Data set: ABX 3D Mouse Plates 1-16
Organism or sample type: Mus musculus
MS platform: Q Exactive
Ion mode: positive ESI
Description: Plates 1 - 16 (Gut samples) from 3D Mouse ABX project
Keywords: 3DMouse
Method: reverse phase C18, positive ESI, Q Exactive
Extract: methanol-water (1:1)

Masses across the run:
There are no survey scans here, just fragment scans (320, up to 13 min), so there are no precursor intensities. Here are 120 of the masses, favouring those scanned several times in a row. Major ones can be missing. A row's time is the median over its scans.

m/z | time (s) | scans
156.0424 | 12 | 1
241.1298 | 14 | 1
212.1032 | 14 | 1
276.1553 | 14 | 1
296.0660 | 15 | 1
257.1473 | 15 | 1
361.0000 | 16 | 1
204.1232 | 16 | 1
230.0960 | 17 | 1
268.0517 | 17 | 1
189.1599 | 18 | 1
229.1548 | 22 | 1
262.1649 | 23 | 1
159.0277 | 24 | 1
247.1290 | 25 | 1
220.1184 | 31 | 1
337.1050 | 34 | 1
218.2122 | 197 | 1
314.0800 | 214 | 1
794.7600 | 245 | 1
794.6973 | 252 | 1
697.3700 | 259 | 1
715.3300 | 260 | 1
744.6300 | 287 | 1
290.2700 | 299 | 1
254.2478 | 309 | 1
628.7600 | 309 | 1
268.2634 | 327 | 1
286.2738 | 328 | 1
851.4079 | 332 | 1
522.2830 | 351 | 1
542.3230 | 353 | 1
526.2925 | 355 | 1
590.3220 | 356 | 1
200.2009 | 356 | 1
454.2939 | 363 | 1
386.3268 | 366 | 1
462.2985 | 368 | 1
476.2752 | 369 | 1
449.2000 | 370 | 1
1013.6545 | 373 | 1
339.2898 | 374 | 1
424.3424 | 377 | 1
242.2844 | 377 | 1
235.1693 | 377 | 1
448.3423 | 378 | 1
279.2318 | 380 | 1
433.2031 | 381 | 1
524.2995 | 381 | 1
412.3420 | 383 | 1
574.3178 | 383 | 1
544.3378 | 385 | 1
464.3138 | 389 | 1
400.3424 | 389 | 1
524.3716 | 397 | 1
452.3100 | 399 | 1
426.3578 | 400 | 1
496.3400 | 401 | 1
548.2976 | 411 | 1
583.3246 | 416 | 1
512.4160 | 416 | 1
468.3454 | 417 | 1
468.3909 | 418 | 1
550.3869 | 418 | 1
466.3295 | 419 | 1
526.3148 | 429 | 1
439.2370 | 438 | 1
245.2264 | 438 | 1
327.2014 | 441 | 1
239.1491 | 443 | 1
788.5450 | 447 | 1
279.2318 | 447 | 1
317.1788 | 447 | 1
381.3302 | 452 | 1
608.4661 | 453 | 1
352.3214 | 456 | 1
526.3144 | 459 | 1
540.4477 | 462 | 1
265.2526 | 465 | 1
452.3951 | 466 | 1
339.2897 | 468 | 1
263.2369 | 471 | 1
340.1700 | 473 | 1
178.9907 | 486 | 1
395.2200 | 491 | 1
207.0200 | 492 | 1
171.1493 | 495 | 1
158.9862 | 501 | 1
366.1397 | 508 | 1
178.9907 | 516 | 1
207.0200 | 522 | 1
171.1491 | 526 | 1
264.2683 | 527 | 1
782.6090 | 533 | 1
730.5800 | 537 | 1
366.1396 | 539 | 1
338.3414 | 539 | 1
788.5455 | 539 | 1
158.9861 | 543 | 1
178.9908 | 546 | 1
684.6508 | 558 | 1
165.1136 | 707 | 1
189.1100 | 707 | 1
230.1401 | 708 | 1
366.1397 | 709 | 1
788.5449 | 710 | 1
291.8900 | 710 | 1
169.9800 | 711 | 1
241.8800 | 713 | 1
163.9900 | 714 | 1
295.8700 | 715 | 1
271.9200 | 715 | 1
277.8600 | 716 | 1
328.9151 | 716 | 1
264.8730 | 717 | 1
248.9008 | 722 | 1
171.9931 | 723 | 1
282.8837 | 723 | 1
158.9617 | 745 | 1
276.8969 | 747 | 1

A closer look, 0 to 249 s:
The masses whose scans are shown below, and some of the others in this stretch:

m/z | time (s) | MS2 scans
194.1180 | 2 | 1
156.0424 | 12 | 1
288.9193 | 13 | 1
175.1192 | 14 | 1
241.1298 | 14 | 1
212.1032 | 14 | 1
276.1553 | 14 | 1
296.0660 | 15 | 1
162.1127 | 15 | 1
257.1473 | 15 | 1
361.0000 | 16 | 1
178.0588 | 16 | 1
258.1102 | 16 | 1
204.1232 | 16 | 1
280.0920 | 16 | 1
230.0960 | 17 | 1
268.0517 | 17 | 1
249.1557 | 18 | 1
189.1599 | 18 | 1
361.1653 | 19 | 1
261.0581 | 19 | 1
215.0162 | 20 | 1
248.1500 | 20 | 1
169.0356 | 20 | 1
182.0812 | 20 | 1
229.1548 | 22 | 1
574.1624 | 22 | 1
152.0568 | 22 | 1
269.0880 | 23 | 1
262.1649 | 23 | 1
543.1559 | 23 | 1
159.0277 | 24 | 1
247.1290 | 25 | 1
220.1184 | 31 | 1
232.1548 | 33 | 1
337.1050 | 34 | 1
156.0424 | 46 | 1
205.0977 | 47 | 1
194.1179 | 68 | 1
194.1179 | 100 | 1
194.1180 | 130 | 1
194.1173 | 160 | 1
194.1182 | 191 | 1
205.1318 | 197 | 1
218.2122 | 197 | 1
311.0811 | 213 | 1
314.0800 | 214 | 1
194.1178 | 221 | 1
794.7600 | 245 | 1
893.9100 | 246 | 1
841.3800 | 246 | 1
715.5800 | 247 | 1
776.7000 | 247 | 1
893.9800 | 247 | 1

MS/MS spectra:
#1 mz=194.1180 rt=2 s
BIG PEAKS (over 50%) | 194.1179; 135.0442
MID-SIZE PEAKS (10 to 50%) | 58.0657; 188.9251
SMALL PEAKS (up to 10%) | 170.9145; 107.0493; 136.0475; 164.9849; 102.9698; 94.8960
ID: [M]+ of C11H16NO2; a weak lead is (4-carboxyphenyl)methyl-trimethylazanium, C[N+](C)(C)Cc1ccc(C(=O)O)cc1 or something close to it. Estimated probability 0.52. Likely class: Benzene and substituted derivatives.
Structure candidates for C11H16NO2 [M]+, most likely first: 0.39 (4-carboxyphenyl)methyl-trimethylazanium, C[N+](C)(C)Cc1ccc(C(=O)O)cc1 | 0.03 (3-carboxyphenyl)methyl-trimethylazanium, C[N+](C)(C)Cc1cccc(C(=O)O)c1 | 0.58 other
Assigned peaks: m/z 58.0657 C3H8N+ | m/z 107.0493 C7H7O+ loss of C4H9NO | m/z 135.0442 C8H7O2+ loss of C3H9N | m/z 194.1179 C11H16NO2+ (precursor)

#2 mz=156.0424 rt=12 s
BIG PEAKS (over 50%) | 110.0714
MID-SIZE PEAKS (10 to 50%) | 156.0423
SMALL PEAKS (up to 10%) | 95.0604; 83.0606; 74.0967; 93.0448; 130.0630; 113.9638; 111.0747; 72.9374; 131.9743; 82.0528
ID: Likely inorganic or metal-containing ion. This scan alone may not settle the call. Estimated probability 0.70.

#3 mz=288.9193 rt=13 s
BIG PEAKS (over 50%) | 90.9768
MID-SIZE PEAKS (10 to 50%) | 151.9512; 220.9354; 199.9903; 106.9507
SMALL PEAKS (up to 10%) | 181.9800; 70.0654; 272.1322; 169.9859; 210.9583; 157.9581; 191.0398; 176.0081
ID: Likely inorganic or metal-containing ion. Estimated probability 0.80.

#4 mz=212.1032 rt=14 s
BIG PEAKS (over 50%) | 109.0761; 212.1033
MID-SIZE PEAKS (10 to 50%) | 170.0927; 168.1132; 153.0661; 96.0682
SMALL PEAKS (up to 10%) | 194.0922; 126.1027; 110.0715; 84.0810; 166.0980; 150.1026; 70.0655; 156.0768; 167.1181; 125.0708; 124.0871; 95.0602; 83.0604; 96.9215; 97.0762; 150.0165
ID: [M+H]+ of C9H13N3O3, probably N-Acetyl-3-methylhistidine, CC(=O)NC(Cc1cncn1C)C(=O)O. Estimated probability 0.71. Likely class: Carboxylic acids and derivatives.
Structure candidates for C9H13N3O3 [M+H]+, most likely first: 0.71 N-Acetyl-3-methylhistidine, CC(=O)NC(Cc1cncn1C)C(=O)O | 0.07 N-Acetyl-1-methyl-histidine, CC(=O)NC(Cc1cn(C)cn1)C(=O)O | 0.22 other
Assigned peaks: m/z 84.0810 C5H10N+ | m/z 109.0761 C6H9N2+ | m/z 110.0715 C5H8N3+ histidine immonium | m/z 126.1027 C6H12N3+ loss of C3H2O3 | m/z 153.0661 C7H9N2O2+ (piece *C(Cc1cncn1C)C(=O)O) | m/z 166.0980 C8H12N3O+ loss of CH2O2 | m/z 168.1132 C8H14N3O+ loss of CO2 | m/z 170.0927 C7H12N3O2+ loss of C2H2O | m/z 194.0922 C9H12N3O2+ loss of H2O | m/z 212.1033 C9H14N3O3+ (precursor)

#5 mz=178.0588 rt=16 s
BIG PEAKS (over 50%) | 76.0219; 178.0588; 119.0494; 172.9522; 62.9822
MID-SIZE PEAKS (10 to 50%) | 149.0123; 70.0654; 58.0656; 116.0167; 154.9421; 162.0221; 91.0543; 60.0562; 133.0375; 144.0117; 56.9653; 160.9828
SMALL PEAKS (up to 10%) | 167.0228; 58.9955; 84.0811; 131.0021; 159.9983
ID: Ion formula probably C6H9N3NaO2+. Some main peaks are unassigned, so the spectrum may be mixed.

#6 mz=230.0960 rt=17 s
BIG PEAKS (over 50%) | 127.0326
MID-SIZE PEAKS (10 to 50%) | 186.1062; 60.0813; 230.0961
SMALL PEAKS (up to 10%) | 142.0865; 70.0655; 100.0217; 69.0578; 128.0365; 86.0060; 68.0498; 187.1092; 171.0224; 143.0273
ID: Putatively Ergothioneine (C9H15N3O2S, [M+H]+): C[N+](C)(C)C(Cc1c[nH]c(=S)[nH]1)C(=O)[O-] Stereochemistry is not determined.
Assigned peaks: m/z 60.0813 C3H10N+ protonated trimethylamine | m/z 68.0498 C4H6N+ | m/z 86.0060 C3H4NS+ | m/z 100.0217 C4H6NS+ | m/z 127.0326 C5H7N2S+ | m/z 143.0273 C5H7N2OS+ loss of C4H9NO | m/z 171.0224 C6H7N2O2S+ loss of C3H9N | m/z 186.1062 C8H16N3S+ loss of CO2 | m/z 230.0961 C9H16N3O2S+ (precursor)

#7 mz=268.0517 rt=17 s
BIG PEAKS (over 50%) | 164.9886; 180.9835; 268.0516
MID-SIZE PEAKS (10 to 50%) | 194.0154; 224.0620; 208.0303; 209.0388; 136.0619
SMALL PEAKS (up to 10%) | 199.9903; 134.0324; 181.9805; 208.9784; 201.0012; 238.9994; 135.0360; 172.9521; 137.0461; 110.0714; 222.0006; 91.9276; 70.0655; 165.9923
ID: Elutes with scan 6, and the two masses fit one molecule, C9H15N3O2S, as [M+H]+ there and [M+K]+ here. [M+K]+ of C9H15N3O2S, probably Ergothioneine, C[N+](C)(C)C(Cc1cnc([S-])[nH]1)C(=O)O. Estimated probability 0.72. Likely class: Carboxylic acids and derivatives. This ion alone may not settle the call.
Assigned peaks: m/z 164.9886 C5H6KN2S+ | m/z 180.9835 C5H6KN2OS+ loss of C4H9NO | m/z 194.0154 C6H9KN3S+ loss of C3H6O2 | m/z 208.0303 C7H11KN3S+ loss of C2H4O2 | m/z 208.9784 C6H6KN2O2S+ (piece *C(Cc1cnc([S-])[nH]1)C(=O)O) | m/z 224.0620 C8H15KN3S+ loss of CO2 | m/z 268.0516 C9H15KN3O2S+ (precursor)

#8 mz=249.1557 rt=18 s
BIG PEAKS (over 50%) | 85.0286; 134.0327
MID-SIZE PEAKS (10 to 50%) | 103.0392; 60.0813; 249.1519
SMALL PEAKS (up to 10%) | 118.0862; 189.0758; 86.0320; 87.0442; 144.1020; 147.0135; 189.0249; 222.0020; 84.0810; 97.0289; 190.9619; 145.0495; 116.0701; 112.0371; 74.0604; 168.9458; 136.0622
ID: By mass alone: 118.0862 C5H12NO2+, 87.0442 C4H7O2+, 85.0286 C4H5O2+, 60.0813 C3H10N+. No formula scored well. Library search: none.

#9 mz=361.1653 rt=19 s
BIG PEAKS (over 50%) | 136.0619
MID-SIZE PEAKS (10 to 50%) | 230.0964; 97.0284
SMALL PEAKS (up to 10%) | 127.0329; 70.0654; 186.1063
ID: By mass alone: 136.0619 C5H6N5+, 97.0284 C5H5O2+, 70.0654 C4H8N+. No formula scored well. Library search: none.

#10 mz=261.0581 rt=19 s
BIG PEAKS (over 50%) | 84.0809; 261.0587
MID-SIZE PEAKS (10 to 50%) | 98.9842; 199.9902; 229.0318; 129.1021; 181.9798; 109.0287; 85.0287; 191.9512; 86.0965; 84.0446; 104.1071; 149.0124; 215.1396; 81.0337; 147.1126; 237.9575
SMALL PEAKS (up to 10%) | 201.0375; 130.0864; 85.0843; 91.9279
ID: Neutral losses: CH4O to 229.0318. By mass alone: 109.0287 C6H5O2+, 85.0287 C4H5O2+, 84.0446 C4H6NO+, 81.0337 C5H5O+. No formula scored well. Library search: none.

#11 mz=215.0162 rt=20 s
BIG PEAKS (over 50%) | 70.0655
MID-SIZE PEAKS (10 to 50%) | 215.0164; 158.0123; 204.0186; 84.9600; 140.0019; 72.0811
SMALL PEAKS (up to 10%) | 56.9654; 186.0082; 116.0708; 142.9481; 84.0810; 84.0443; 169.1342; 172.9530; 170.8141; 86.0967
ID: No formula scored well. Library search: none.

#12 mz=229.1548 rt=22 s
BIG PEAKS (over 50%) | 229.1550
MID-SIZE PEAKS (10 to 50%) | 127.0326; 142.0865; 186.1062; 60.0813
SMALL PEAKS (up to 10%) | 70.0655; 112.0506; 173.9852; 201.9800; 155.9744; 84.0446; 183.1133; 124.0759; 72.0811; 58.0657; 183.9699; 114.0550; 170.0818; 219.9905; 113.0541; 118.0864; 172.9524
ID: Composition C11H21N2O3+; not identified further. This scan alone may not settle the call.

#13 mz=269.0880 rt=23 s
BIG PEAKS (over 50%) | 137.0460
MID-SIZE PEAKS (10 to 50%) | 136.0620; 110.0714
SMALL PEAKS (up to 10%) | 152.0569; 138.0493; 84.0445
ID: [M+H]+ of C10H12N4O5, probably Inosine, O=c1nc[nH]c2c1ncn2C1OC(CO)C(O)C1O. Estimated probability 0.90. Likely class: Purine nucleosides.
Structure candidates for C10H12N4O5 [M+H]+, most likely first: 0.90 Inosine, O=c1nc[nH]c2c1ncn2C1OC(CO)C(O)C1O | 0.10 other
Assigned peaks: m/z 110.0714 C5H8N3+ | m/z 137.0460 C5H5N4O+ (piece *n1cnc2c(=O)nc[nH]c21)

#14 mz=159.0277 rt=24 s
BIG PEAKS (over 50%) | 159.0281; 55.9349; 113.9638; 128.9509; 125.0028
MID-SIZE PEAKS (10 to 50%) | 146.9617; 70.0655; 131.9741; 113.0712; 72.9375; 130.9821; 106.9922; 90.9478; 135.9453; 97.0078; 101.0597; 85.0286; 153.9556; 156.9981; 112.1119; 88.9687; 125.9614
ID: Likely inorganic or metal-containing ion. This scan alone may not settle the call. Estimated probability 0.76.

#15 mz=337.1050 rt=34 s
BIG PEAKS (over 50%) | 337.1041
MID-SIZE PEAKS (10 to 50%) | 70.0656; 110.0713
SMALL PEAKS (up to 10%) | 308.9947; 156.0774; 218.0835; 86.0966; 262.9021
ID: By mass alone: 110.0713 C5H8N3+, 86.0966 C5H12N+, 70.0656 C4H8N+. Ranked ion formulas (unconfirmed): C16H13N6O3+, score 0.14. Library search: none.

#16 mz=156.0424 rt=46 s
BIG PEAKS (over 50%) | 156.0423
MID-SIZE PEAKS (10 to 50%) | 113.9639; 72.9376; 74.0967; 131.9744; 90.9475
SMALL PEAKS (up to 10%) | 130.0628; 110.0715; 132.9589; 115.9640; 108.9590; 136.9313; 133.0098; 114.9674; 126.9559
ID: Likely inorganic or metal-containing ion. This scan alone may not settle the call. Estimated probability 0.78.

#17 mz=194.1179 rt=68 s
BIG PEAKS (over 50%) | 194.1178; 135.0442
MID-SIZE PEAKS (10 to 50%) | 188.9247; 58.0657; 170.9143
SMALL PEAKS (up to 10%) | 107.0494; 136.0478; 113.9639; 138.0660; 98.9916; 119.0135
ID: [M]+ of C11H16NO2; a weak lead is (4-carboxyphenyl)methyl-trimethylazanium, C[N+](C)(C)Cc1ccc(C(=O)O)cc1 or something close to it. Estimated probability 0.52. Likely class: Benzene and substituted derivatives.
Structure candidates for C11H16NO2 [M]+, most likely first: 0.43 (4-carboxyphenyl)methyl-trimethylazanium, C[N+](C)(C)Cc1ccc(C(=O)O)cc1 | 0.03 (3-carboxyphenyl)methyl-trimethylazanium, C[N+](C)(C)Cc1cccc(C(=O)O)c1 | 0.54 other
Assigned peaks: m/z 58.0657 C3H8N+ | m/z 107.0494 C7H7O+ loss of C4H9NO | m/z 135.0442 C8H7O2+ loss of C3H9N | m/z 194.1178 C11H16NO2+ (precursor)

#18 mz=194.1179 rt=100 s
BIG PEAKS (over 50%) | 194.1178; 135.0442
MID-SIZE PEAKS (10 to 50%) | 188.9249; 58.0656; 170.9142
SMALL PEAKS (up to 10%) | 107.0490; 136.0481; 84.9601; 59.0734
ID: [M]+ of C11H16NO2; a weak lead is (4-carboxyphenyl)methyl-trimethylazanium, C[N+](C)(C)Cc1ccc(C(=O)O)cc1 or something close to it. Estimated probability 0.52. Likely class: Benzene and substituted derivatives.
Structure candidates for C11H16NO2 [M]+, most likely first: 0.43 (4-carboxyphenyl)methyl-trimethylazanium, C[N+](C)(C)Cc1ccc(C(=O)O)cc1 | 0.03 (3-carboxyphenyl)methyl-trimethylazanium, C[N+](C)(C)Cc1cccc(C(=O)O)c1 | 0.54 other
Assigned peaks: m/z 58.0656 C3H8N+ | m/z 107.0490 C7H7O+ loss of C4H9NO | m/z 135.0442 C8H7O2+ loss of C3H9N | m/z 194.1178 C11H16NO2+ (precursor)

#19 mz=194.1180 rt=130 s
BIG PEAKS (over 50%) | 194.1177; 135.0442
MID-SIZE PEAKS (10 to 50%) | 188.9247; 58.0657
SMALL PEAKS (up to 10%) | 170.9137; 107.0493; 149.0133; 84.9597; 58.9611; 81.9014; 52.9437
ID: [M]+ of C11H16NO2; a weak lead is (4-carboxyphenyl)methyl-trimethylazanium, C[N+](C)(C)Cc1ccc(C(=O)O)cc1 or something close to it. Estimated probability 0.52. Likely class: Benzene and substituted derivatives.
Structure candidates for C11H16NO2 [M]+, most likely first: 0.43 (4-carboxyphenyl)methyl-trimethylazanium, C[N+](C)(C)Cc1ccc(C(=O)O)cc1 | 0.03 (3-carboxyphenyl)methyl-trimethylazanium, C[N+](C)(C)Cc1cccc(C(=O)O)c1 | 0.54 other
Assigned peaks: m/z 58.0657 C3H8N+ | m/z 135.0442 C8H7O2+ loss of C3H9N | m/z 194.1177 C11H16NO2+ (precursor)

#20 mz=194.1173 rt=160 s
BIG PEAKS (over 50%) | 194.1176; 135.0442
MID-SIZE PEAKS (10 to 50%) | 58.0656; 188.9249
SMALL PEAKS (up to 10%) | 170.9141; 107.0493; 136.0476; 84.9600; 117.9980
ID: [M]+ of C11H16NO2; a weak lead is (4-carboxyphenyl)methyl-trimethylazanium, C[N+](C)(C)Cc1ccc(C(=O)O)cc1 or something close to it. Estimated probability 0.52. Likely class: Benzene and substituted derivatives.
Structure candidates for C11H16NO2 [M]+, most likely first: 0.43 (4-carboxyphenyl)methyl-trimethylazanium, C[N+](C)(C)Cc1ccc(C(=O)O)cc1 | 0.03 (3-carboxyphenyl)methyl-trimethylazanium, C[N+](C)(C)Cc1cccc(C(=O)O)c1 | 0.54 other
Assigned peaks: m/z 58.0656 C3H8N+ | m/z 107.0493 C7H7O+ loss of C4H9NO | m/z 135.0442 C8H7O2+ loss of C3H9N | m/z 194.1176 C11H16NO2+ (precursor)

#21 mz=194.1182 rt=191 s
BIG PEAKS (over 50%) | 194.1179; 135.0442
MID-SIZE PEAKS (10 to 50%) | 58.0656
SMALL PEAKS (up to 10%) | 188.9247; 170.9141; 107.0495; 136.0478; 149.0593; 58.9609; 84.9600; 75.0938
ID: Tentatively (4-carboxyphenyl)methyl-trimethylazanium, C[N+](C)(C)Cc1ccc(C(=O)O)cc1 (C11H16NO2, [M]+). Estimated probability 0.57.
Structure candidates for C11H16NO2 [M]+, most likely first: 0.57 (4-carboxyphenyl)methyl-trimethylazanium, C[N+](C)(C)Cc1ccc(C(=O)O)cc1 | 0.06 (3-carboxyphenyl)methyl-trimethylazanium, C[N+](C)(C)Cc1cccc(C(=O)O)c1 | 0.37 other
Assigned peaks: m/z 58.0656 C3H8N+ | m/z 135.0442 C8H7O2+ loss of C3H9N | m/z 194.1179 C11H16NO2+ (precursor)

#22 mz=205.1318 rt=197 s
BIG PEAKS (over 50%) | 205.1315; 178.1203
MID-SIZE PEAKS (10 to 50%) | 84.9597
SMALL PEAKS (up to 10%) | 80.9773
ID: Ion formula probably C10H18N2NaO+. This scan alone may not settle the call. Estimated probability 0.82.
Assigned peaks: m/z 178.1203 C9H17NNaO+ loss of HCN | m/z 205.1315 C10H18N2NaO+ (precursor)

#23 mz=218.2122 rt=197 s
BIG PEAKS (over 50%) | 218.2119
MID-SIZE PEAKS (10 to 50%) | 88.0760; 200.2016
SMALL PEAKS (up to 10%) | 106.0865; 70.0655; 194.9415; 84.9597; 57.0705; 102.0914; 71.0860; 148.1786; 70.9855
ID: Tentatively 2-[2-hydroxyethyl(octyl)amino]ethanol, CCCCCCCCN(CCO)CCO (C12H27NO2, [M+H]+). Estimated probability 0.58. Likely class: Organonitrogen compounds.
Structure candidates, most likely first: 0.58 2-[2-hydroxyethyl(octyl)amino]ethanol, CCCCCCCCN(CCO)CCO as [M+H]+ | 0.07 Dodecanoic acid, CCCCCCCCCCCC(=O)O as [M+NH4]+ | 0.35 other
Assigned peaks: m/z 57.0705 C4H9+ | m/z 70.0655 C4H8N+ | m/z 71.0860 C5H11+ | m/z 88.0760 C4H10NO+ | m/z 102.0914 C5H12NO+ | m/z 106.0865 C4H12NO2+ | m/z 200.2016 C12H26NO+ loss of H2O | m/z 218.2119 C12H28NO2+ (precursor)

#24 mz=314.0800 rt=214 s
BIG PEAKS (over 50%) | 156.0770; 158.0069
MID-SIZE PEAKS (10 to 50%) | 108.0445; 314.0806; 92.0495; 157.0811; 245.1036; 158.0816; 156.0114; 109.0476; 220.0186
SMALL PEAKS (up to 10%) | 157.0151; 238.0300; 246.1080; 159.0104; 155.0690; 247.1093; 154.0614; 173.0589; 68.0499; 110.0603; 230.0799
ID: By mass alone: 158.0816 C7H12NO3+, 156.0770 C6H10N3O2+, 108.0445 C6H6NO+, 92.0495 C6H6N+. No formula scored well. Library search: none.

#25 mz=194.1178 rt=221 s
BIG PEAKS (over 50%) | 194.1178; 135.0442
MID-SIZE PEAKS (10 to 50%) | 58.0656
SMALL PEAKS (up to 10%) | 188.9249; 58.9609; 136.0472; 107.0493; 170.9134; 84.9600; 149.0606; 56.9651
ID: Tentatively (4-carboxyphenyl)methyl-trimethylazanium, C[N+](C)(C)Cc1ccc(C(=O)O)cc1 (C11H16NO2, [M]+). Estimated probability 0.57.
Structure candidates for C11H16NO2 [M]+, most likely first: 0.57 (4-carboxyphenyl)methyl-trimethylazanium, C[N+](C)(C)Cc1ccc(C(=O)O)cc1 | 0.06 (3-carboxyphenyl)methyl-trimethylazanium, C[N+](C)(C)Cc1cccc(C(=O)O)c1 | 0.37 other
Assigned peaks: m/z 58.0656 C3H8N+ | m/z 135.0442 C8H7O2+ loss of C3H9N | m/z 194.1178 C11H16NO2+ (precursor)

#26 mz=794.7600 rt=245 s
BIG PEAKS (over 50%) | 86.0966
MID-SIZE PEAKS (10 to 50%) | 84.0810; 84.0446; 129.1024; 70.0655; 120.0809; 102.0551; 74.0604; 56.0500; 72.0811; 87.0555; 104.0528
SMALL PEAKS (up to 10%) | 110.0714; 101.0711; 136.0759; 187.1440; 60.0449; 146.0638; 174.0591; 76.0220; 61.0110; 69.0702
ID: By mass alone: 136.0759 C8H10NO+, 129.1024 C6H13N2O+, 120.0809 C8H10N+, 110.0714 C5H8N3+, 102.0551 C4H8NO2+, 101.0711 C4H9N2O+, 87.0555 C3H7N2O+, 86.0966 C5H12N+, 84.0810 C5H10N+, 84.0446 C4H6NO+, 74.0604 C3H8NO+, 72.0811 C4H10N+, 70.0655 C4H8N+, 69.0702 C5H9+, 60.0449 C2H6NO+, 56.0500 C3H6N+. No formula scored well. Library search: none.

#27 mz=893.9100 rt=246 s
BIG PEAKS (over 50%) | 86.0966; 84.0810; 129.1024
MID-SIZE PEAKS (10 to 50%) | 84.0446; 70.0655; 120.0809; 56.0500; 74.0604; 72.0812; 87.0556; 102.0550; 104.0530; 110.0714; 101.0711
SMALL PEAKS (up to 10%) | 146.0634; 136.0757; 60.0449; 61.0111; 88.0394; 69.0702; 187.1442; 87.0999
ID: By mass alone: 136.0757 C8H10NO+, 129.1024 C6H13N2O+, 120.0809 C8H10N+, 110.0714 C5H8N3+, 102.0550 C4H8NO2+, 101.0711 C4H9N2O+, 88.0394 C3H6NO2+, 87.0556 C3H7N2O+, 86.0966 C5H12N+, 84.0810 C5H10N+, 84.0446 C4H6NO+, 74.0604 C3H8NO+, 72.0812 C4H10N+, 70.0655 C4H8N+, 69.0702 C5H9+, 60.0449 C2H6NO+, 56.0500 C3H6N+. No formula scored well. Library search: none.

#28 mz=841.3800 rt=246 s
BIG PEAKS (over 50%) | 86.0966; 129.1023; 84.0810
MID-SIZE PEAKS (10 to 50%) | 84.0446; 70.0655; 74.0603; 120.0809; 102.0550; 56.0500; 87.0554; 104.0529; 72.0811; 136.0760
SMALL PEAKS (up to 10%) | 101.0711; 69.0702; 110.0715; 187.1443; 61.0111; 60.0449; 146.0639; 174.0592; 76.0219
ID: By mass alone: 136.0760 C8H10NO+, 129.1023 C6H13N2O+, 120.0809 C8H10N+, 110.0715 C5H8N3+, 102.0550 C4H8NO2+, 101.0711 C4H9N2O+, 87.0554 C3H7N2O+, 86.0966 C5H12N+, 84.0810 C5H10N+, 84.0446 C4H6NO+, 74.0603 C3H8NO+, 72.0811 C4H10N+, 70.0655 C4H8N+, 69.0702 C5H9+, 56.0500 C3H6N+. No formula scored well. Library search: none.

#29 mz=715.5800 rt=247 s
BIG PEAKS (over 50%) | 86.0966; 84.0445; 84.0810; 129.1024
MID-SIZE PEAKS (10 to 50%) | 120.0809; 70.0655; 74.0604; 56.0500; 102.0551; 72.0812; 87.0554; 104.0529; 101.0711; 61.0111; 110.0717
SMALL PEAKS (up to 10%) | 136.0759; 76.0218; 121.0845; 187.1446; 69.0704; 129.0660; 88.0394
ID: By mass alone: 136.0759 C8H10NO+, 129.1024 C6H13N2O+, 120.0809 C8H10N+, 110.0717 C5H8N3+, 102.0551 C4H8NO2+, 101.0711 C4H9N2O+, 87.0554 C3H7N2O+, 86.0966 C5H12N+, 84.0810 C5H10N+, 84.0445 C4H6NO+, 74.0604 C3H8NO+, 72.0812 C4H10N+, 70.0655 C4H8N+, 56.0500 C3H6N+. No formula scored well. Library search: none.

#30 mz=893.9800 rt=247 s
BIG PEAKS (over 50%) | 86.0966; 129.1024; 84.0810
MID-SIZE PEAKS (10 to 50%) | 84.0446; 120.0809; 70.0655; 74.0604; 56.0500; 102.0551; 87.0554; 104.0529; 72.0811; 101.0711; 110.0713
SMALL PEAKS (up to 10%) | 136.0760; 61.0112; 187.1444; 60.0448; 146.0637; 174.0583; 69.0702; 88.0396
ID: By mass alone: 136.0760 C8H10NO+, 129.1024 C6H13N2O+, 120.0809 C8H10N+, 110.0713 C5H8N3+, 102.0551 C4H8NO2+, 101.0711 C4H9N2O+, 88.0396 C3H6NO2+, 87.0554 C3H7N2O+, 86.0966 C5H12N+, 84.0810 C5H10N+, 84.0446 C4H6NO+, 74.0604 C3H8NO+, 72.0811 C4H10N+, 70.0655 C4H8N+, 69.0702 C5H9+, 60.0448 C2H6NO+, 56.0500 C3H6N+. No formula scored well. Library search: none.

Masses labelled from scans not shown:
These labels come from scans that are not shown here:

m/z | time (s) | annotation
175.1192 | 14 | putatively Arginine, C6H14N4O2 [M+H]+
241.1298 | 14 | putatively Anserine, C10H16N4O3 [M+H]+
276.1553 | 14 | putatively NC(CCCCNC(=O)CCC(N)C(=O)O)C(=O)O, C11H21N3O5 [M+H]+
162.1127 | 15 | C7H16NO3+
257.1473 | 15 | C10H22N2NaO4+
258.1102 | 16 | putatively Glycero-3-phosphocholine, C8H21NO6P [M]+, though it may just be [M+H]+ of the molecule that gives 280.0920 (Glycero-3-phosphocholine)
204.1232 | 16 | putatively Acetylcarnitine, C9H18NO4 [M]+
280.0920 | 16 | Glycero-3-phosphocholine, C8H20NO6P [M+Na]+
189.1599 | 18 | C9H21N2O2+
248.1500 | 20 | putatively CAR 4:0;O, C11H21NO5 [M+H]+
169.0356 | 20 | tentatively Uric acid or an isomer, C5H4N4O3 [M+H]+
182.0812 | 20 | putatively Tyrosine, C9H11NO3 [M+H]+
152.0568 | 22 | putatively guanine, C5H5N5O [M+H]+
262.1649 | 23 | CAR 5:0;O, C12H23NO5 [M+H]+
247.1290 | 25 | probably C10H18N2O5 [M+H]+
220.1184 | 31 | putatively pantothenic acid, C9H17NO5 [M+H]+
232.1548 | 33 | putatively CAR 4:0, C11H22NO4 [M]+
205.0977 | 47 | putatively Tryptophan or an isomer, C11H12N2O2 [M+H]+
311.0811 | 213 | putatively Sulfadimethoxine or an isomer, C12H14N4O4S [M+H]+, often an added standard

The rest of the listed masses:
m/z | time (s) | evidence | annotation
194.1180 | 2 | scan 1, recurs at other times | tentatively (4-carboxyphenyl)methyl-trimethylazanium or an isomer, C11H16NO2 [M]+, usually a lab contaminant (perhaps background, or a peak's tail)
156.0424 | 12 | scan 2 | probably an inorganic or metal-containing ion
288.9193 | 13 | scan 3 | probably an inorganic or metal-containing ion
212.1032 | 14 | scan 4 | likely N-Acetyl-3-methylhistidine, C9H13N3O3 [M+H]+
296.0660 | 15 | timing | probably [M+K]+ of the molecule that gives 280.0920 (Glycero-3-phosphocholine)
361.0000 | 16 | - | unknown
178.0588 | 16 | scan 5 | tentatively C6H9N3NaO2+ (the spectrum may be mixed)
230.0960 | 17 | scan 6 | putatively Ergothioneine, C9H15N3O2S [M+H]+
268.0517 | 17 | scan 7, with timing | probably [M+K]+ of the molecule that gives 230.0960 (putatively Ergothioneine)
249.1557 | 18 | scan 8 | unknown
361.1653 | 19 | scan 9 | unknown
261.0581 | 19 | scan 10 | unknown
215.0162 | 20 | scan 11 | unknown
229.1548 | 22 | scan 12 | probably C11H21N2O3+
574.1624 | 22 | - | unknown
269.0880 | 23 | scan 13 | likely Inosine, C10H12N4O5 [M+H]+
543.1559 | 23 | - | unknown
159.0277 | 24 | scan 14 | probably an inorganic or metal-containing ion
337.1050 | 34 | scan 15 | unknown
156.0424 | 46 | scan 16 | probably an inorganic or metal-containing ion
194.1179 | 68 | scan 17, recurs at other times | tentatively (4-carboxyphenyl)methyl-trimethylazanium or an isomer, C11H16NO2 [M]+, usually a lab contaminant (perhaps background, or a peak's tail)
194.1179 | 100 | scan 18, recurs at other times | tentatively (4-carboxyphenyl)methyl-trimethylazanium or an isomer, C11H16NO2 [M]+, usually a lab contaminant (perhaps background, or a peak's tail)
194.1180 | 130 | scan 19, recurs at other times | tentatively (4-carboxyphenyl)methyl-trimethylazanium or an isomer, C11H16NO2 [M]+, usually a lab contaminant (perhaps background, or a peak's tail)
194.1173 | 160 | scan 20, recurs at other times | tentatively (4-carboxyphenyl)methyl-trimethylazanium or an isomer, C11H16NO2 [M]+, usually a lab contaminant (perhaps background, or a peak's tail)
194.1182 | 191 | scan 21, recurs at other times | tentatively (4-carboxyphenyl)methyl-trimethylazanium, C11H16NO2 [M]+, usually a lab contaminant (perhaps background, or a peak's tail)
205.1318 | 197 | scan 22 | tentatively C10H18N2NaO+
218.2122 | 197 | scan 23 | tentatively 2-[2-hydroxyethyl(octyl)amino]ethanol, C12H27NO2 [M+H]+, usually a lab contaminant
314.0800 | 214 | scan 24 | unknown
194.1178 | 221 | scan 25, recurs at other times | tentatively (4-carboxyphenyl)methyl-trimethylazanium, C11H16NO2 [M]+, usually a lab contaminant (perhaps background, or a peak's tail)
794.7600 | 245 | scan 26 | unknown
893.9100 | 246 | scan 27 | unknown
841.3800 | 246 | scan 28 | unknown
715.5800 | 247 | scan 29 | unknown
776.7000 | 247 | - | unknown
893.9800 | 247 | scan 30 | unknown

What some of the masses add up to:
- At 16 s, 2 masses probably come from one molecule, Glycero-3-phosphocholine (C8H20NO6P): 280.0920 [M+Na]+ and 296.0660 [M+K]+.
- At 17 s, 2 masses probably come from one molecule, putatively Ergothioneine (C9H15N3O2S): 230.0960 [M+H]+ and 268.0517 [M+K]+.